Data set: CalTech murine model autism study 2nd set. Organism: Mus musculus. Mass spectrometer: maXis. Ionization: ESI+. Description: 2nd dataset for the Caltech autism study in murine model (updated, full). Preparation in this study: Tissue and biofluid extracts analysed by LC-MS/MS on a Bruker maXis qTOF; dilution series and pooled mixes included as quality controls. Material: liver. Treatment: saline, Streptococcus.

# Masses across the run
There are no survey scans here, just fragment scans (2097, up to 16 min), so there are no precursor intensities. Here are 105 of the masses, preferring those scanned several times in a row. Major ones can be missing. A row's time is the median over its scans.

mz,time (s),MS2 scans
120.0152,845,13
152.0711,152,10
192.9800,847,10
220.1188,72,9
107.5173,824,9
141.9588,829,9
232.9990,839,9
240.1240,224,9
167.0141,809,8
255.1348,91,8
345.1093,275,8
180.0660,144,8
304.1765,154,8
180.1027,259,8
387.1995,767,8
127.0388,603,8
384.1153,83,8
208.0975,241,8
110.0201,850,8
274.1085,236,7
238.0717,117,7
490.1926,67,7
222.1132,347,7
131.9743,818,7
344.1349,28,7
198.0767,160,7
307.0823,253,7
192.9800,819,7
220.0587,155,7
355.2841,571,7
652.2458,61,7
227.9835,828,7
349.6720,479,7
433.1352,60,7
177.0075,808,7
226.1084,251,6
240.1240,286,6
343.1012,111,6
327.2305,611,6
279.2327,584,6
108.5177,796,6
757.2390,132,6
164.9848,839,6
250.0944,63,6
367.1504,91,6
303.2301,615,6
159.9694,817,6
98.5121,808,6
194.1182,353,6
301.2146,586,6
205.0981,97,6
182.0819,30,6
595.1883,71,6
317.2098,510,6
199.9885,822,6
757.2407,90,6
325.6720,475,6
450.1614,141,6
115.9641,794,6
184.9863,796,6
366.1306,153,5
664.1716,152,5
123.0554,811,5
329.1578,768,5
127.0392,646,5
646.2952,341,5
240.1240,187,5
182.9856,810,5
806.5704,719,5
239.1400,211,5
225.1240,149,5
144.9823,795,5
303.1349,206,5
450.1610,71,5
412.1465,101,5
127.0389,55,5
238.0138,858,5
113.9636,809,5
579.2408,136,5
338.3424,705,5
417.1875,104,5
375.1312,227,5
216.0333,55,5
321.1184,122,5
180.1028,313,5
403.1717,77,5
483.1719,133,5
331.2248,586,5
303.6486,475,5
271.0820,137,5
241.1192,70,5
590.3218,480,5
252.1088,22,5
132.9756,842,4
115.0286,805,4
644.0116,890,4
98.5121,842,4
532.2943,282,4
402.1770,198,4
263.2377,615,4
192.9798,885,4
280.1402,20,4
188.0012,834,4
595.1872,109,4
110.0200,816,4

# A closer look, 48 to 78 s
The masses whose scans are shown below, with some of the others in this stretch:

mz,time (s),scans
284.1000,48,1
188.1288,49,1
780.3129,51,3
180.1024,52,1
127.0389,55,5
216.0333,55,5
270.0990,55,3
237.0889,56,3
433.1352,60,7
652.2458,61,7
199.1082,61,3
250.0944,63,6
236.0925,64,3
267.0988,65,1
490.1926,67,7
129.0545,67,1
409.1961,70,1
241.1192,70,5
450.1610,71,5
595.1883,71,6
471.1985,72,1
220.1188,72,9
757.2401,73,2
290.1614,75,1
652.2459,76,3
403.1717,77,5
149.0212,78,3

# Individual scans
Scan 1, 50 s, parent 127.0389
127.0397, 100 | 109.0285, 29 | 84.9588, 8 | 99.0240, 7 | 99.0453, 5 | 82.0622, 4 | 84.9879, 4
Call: Composition C6H7O3+; not identified further. A better scan would help confirm this.
Fragment ions:
  127.0397 = precursor
  109.0285 = C6H5O2+ (loss of H2O)
  99.0453 = C5H7O2+ (loss of CO)

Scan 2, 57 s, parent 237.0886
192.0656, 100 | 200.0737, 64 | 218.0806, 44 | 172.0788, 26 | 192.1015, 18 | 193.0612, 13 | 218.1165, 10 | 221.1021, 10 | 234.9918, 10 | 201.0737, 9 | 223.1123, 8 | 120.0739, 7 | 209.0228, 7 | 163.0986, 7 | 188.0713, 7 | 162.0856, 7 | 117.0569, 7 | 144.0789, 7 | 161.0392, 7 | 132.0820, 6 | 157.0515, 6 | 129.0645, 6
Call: Tentative composition C11H13N2O4+. A better scan would help confirm this. Much of the strong signal is not assigned to this ion.

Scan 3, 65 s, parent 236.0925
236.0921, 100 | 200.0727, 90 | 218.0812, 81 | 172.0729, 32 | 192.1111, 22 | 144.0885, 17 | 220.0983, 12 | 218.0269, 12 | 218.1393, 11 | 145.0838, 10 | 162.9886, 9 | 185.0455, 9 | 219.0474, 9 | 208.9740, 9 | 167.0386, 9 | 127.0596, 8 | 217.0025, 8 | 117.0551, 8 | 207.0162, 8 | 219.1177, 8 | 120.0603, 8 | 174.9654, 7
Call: Likely formula C12H13NO4 ([M+H]+, ion C12H14NO4+).
Fragment ions:
  236.0921 = precursor
  218.0812 = C12H12NO3+ (loss of H2O)
  200.0727 = C12H10NO2+ (loss of 2 H2O)
  117.0551 = C5H9O3+
Possible structures for C12H13NO4 [M+H]+ (probability):
  8% O=C1C=C2C3C4ON5C3CCC5C2(CC4O)O1
  6% 11-Hydroxyvermelhotin, CC(O)CC1=CC=CC(=C2C(=O)CNC2=O)O1
  4% 8-hydroxy-4-(1-hydroxyethyl)quinoline-2-carboxylic acid, CC(O)c1cc(C(=O)O)nc2c1C=CCC2O
  82% other

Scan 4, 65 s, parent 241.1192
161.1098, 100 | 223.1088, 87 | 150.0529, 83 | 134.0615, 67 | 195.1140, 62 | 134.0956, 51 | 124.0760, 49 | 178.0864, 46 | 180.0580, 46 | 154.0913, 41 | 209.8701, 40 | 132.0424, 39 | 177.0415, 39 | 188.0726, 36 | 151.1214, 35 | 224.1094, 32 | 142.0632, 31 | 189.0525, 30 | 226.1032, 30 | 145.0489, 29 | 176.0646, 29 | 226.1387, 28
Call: Tentative composition C11H17N2O4+. A better scan would help confirm this.

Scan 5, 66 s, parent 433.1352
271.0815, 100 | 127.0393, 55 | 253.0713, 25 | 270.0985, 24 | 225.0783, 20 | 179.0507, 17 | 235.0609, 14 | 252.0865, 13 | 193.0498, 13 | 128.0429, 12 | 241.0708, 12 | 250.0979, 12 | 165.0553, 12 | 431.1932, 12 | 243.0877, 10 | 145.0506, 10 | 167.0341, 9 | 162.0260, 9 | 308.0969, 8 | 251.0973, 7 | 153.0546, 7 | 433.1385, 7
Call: Likely formula C18H24O12 ([M+H]+, ion C18H25O12+).
Fragment ions:
  433.1385 = precursor
  271.0815 = C12H15O7+
  253.0713 = C12H13O6+
  250.0979 = C17H14O2+•
  243.0877 = C11H15O6+
  241.0708 = C11H13O6+
  235.0609 = C12H11O5+
  193.0498 = C10H9O4+
  179.0507 = C13H7O+
  167.0341 = C8H7O4+
  165.0553 = C9H9O3+
  153.0546 = C8H9O3+
  145.0506 = C6H9O4+
  127.0393 = C6H7O3+

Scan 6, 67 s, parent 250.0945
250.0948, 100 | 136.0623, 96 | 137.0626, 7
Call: Likely formula C10H11N5O3 ([M+H]+, ion C10H12N5O3+). A better scan would help confirm this.
Fragment ions:
  250.0948 = precursor
  136.0623 = C5H6N5+
Possible structures for C10H11N5O3 [M+H]+ (probability):
  9% Nc1ncnc2c1ncn2C1OC(CO)C=C1O
  5% Nc1ncnc2c1ncn2C1C=C(O)C(CO)O1 (in silico)
  3% Nc1ncnc2c1ncn2C1OC(CO)C2OC21
  83% other

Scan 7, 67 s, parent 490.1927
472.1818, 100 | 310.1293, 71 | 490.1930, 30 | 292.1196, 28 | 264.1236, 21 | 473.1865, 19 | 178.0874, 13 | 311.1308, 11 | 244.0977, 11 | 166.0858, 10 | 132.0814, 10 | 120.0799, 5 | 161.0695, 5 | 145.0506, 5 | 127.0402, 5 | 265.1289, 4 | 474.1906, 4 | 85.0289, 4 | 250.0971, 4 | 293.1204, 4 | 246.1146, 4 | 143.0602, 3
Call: Likely formula C21H31NO12 ([M+H]+, ion C21H32NO12+).
Fragment ions:
  490.1930 = precursor
  472.1818 = C21H30NO11+ (loss of H2O)
  310.1293 = C15H20NO6+
  292.1196 = C15H18NO5+
  264.1236 = C14H18NO4+
  244.0977 = C14H14NO3+
  178.0874 = C10H12NO2+
  166.0858 = C9H12NO2+
  145.0506 = C6H9O4+
  132.0814 = C9H10N+
  127.0402 = C6H7O3+
  120.0799 = C8H10N+
  85.0289 = C4H5O2+

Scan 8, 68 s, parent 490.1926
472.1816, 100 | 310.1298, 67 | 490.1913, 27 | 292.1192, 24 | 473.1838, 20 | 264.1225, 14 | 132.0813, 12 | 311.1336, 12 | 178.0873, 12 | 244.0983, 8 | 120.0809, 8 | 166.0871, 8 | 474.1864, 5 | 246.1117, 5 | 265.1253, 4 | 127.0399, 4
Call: Likely formula C21H31NO12 ([M+H]+, ion C21H32NO12+).
Fragment ions:
  490.1913 = precursor
  472.1816 = C21H30NO11+ (loss of H2O)
  310.1298 = C15H20NO6+
  292.1192 = C15H18NO5+
  264.1225 = C14H18NO4+
  246.1117 = C14H16NO3+
  244.0983 = C14H14NO3+
  178.0873 = C10H12NO2+
  166.0871 = C9H12NO2+
  132.0813 = C9H10N+
  120.0809 = C8H10N+

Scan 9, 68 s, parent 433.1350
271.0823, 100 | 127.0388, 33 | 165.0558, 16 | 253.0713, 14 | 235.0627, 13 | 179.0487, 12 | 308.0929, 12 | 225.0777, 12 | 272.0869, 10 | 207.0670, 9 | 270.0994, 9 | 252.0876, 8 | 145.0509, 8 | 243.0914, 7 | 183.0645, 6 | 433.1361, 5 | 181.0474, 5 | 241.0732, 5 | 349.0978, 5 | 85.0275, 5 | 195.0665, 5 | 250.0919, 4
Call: Likely formula C18H24O12 ([M+H]+, ion C18H25O12+).
Fragment ions:
  433.1361 = precursor
  271.0823 = C12H15O7+
  253.0713 = C12H13O6+
  225.0777 = C11H13O5+
  207.0670 = C11H11O4+
  195.0665 = C10H11O4+
  183.0645 = C9H11O4+
  179.0487 = C13H7O+
  165.0558 = C9H9O3+
  145.0509 = C6H9O4+
  127.0388 = C6H7O3+
  85.0275 = C4H5O2+

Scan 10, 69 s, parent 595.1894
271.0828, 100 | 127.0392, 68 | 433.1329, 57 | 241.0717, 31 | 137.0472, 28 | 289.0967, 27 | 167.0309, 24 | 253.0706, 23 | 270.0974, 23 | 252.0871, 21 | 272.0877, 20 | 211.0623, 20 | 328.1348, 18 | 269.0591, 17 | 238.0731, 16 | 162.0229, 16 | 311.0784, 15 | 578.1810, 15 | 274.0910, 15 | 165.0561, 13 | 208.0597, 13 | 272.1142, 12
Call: Tentative composition C24H35O17+. A better scan would help confirm this.
Fragment ions:
  578.1810 = C24H34O16+•
  433.1329 = C18H25O12+
  311.0784 = C14H15O8+
  271.0828 = C12H15O7+
  253.0706 = C12H13O6+
  241.0717 = C11H13O6+
  211.0623 = C10H11O5+
  165.0561 = C9H9O3+
  127.0392 = C6H7O3+

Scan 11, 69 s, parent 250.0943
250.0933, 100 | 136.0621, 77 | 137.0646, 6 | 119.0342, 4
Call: Composition C10H12N5O3+; not identified further.
Fragment ions:
  250.0933 = precursor
  136.0621 = C5H6N5+
  119.0342 = C5H3N4+

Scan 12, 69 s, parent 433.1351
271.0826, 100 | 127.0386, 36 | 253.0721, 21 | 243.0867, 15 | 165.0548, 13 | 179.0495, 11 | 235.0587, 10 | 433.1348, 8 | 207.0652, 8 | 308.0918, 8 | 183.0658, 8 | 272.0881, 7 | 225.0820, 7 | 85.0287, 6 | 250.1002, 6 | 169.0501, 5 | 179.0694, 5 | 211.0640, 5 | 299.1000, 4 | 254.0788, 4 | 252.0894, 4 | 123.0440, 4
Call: Likely formula C18H24O12 ([M+H]+, ion C18H25O12+).
Fragment ions:
  433.1348 = precursor
  299.1000 = C10H19O10+
  271.0826 = C12H15O7+
  253.0721 = C12H13O6+
  243.0867 = C11H15O6+
  207.0652 = C11H11O4+
  183.0658 = C9H11O4+
  179.0694 = C10H11O3+
  179.0495 = C13H7O+
  169.0501 = C8H9O4+
  165.0548 = C9H9O3+
  127.0386 = C6H7O3+
  85.0287 = C4H5O2+

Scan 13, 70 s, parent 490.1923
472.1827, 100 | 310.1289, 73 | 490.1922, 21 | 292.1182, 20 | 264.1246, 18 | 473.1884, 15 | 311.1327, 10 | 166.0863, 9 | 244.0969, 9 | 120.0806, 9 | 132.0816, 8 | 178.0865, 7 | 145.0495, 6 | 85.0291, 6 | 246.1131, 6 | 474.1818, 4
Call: Likely formula C21H31NO12 ([M+H]+, ion C21H32NO12+).
Fragment ions:
  490.1922 = precursor
  472.1827 = C21H30NO11+ (loss of H2O)
  310.1289 = C15H20NO6+
  292.1182 = C15H18NO5+
  264.1246 = C14H18NO4+
  246.1131 = C14H16NO3+
  244.0969 = C14H14NO3+
  178.0865 = C10H12NO2+
  166.0863 = C9H12NO2+
  145.0495 = C6H9O4+
  132.0816 = C9H10N+
  120.0806 = C8H10N+
  85.0291 = C4H5O2+

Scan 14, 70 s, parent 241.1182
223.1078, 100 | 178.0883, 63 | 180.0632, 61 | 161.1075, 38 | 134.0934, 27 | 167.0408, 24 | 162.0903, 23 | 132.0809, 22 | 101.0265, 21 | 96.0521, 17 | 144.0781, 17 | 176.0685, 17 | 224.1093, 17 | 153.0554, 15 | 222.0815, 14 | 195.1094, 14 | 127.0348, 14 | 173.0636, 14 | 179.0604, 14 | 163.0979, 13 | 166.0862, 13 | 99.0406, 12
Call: Tentative composition C11H17N2O4+.

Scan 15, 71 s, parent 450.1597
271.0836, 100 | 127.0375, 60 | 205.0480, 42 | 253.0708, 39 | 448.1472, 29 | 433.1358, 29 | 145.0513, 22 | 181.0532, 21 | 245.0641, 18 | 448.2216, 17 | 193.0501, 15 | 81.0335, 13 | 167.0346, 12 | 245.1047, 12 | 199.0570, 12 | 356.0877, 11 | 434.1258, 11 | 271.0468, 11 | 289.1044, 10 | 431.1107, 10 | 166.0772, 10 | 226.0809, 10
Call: Tentative composition C18H28NO12+.
Fragment ions:
  433.1358 = C18H25O12+ (loss of NH3)
  271.0836 = C12H15O7+
  271.0468 = C11H11O8+
  253.0708 = C12H13O6+
  245.1047 = C14H15NO3+•
  193.0501 = C10H9O4+
  181.0532 = C12H7NO+•
  167.0346 = C8H7O4+
  81.0335 = C5H5O+

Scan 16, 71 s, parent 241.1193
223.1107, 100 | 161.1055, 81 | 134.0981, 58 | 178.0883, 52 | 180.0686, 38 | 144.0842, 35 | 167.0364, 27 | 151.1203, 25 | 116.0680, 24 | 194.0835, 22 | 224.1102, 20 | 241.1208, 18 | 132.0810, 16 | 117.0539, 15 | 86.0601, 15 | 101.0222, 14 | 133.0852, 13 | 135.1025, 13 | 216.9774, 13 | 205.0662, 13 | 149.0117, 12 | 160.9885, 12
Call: Tentative composition C11H17N2O4+. A better scan would help confirm this.

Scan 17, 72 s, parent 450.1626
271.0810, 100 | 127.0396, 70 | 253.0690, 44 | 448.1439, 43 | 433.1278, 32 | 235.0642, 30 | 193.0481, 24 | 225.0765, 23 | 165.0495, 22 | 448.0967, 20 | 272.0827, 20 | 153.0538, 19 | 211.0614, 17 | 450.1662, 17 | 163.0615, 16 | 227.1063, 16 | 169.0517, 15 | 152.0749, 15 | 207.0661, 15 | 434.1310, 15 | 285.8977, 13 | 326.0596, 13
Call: Tentative composition C18H28NO12+. Another ion of the same compound would help confirm this.
Fragment ions:
  450.1662 = precursor
  271.0810 = C12H15O7+
  235.0642 = C15H9NO2+•
  227.1063 = C15H15O2+
  225.0765 = C11H13O5+
  211.0614 = C10H11O5+
  207.0661 = C11H11O4+
  169.0517 = C11H7NO+•
  163.0615 = C6H11O5+
  153.0538 = C8H9O3+
  127.0396 = C6H7O3+

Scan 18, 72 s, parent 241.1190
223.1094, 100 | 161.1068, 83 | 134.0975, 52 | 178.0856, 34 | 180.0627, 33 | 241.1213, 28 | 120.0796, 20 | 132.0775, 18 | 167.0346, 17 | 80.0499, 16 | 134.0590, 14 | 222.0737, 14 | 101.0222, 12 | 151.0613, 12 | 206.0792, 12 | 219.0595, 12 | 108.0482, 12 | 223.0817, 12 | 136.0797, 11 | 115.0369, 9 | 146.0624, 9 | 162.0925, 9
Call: Tentative composition C11H17N2O4+.
Fragment ions:
  241.1213 = precursor
  223.1094 = C11H15N2O3+ (loss of H2O)
  178.0856 = C10H12NO2+ (loss of CH5NO2)
  167.0346 = C8H7O4+ (loss of C3H10N2)
  162.0925 = C10H12NO+ (loss of CH5NO3)
  161.1068 = C10H13N2+ (loss of CH4O4)
  134.0975 = C9H12N+
  80.0499 = C5H6N+
Possible structures for C11H16N2O4 [M+H]+ (probability):
  32% 1-(L-norvalin-5-yl)pyrraline, NC(CCCn1c(C=O)ccc1CO)C(=O)O
  68% other

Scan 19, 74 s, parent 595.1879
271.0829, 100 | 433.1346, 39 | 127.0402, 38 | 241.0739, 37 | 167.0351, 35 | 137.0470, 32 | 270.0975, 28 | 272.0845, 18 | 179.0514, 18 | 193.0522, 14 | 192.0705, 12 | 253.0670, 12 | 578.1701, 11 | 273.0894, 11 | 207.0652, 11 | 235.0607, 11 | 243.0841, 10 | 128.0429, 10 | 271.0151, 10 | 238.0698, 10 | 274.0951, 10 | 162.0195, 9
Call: Tentative composition C24H35O17+. A better scan would help confirm this.
Fragment ions:
  433.1346 = C18H25O12+
  271.0829 = C12H15O7+
  235.0607 = C12H11O5+
  207.0652 = C11H11O4+
  167.0351 = C8H7O4+
  127.0402 = C6H7O3+

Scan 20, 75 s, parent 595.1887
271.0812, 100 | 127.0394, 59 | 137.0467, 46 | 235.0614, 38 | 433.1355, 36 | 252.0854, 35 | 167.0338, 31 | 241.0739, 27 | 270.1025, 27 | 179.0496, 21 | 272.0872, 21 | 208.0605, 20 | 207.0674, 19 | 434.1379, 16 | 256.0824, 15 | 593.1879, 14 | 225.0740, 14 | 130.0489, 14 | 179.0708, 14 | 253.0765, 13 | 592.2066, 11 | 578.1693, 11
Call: Tentative composition C24H35O17+.
Fragment ions:
  433.1355 = C18H25O12+
  271.0812 = C12H15O7+
  270.1025 = C20H14O+•
  235.0614 = C12H11O5+
  179.0708 = C10H11O3+
  179.0496 = C13H7O+
  167.0338 = C8H7O4+
  127.0394 = C6H7O3+

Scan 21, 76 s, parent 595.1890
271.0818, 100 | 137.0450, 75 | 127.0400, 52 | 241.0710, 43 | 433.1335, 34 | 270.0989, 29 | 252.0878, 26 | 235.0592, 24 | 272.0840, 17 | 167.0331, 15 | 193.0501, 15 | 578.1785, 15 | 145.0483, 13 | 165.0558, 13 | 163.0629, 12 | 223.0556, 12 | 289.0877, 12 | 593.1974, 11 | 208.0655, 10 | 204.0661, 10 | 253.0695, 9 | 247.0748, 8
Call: Tentative composition C24H35O17+.
Fragment ions:
  433.1335 = C18H25O12+
  289.0877 = C19H13O3+
  271.0818 = C12H15O7+
  253.0695 = C12H13O6+
  247.0748 = C17H11O2+
  241.0710 = C11H13O6+
  235.0592 = C12H11O5+
  193.0501 = C10H9O4+
  167.0331 = C8H7O4+
  165.0558 = C9H9O3+
  137.0450 = C4H9O5+
  127.0400 = C6H7O3+

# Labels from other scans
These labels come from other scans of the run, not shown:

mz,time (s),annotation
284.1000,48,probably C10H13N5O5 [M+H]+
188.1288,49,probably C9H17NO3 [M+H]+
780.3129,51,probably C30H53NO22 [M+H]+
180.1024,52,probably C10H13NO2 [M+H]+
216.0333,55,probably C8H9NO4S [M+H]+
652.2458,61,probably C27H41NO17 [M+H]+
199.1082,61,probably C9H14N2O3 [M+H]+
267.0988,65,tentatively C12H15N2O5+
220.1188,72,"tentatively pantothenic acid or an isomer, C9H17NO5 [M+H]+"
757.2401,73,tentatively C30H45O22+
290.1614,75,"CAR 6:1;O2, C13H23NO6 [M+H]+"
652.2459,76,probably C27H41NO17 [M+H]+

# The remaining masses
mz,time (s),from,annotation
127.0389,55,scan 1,probably C6H7O3+
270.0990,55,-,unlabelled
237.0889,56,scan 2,tentatively C11H13N2O4+ (the spectrum may be mixed)
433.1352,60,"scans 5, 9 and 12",probably C18H24O12 [M+H]+
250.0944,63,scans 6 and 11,probably C10H11N5O3 [M+H]+
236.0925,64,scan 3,probably C12H13NO4 [M+H]+
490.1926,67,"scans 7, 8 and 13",probably C21H31NO12 [M+H]+
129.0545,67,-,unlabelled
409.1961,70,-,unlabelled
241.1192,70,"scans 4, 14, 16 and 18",tentatively C11H17N2O4+
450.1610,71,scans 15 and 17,tentatively C18H28NO12+
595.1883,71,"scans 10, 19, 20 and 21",tentatively C24H35O17+
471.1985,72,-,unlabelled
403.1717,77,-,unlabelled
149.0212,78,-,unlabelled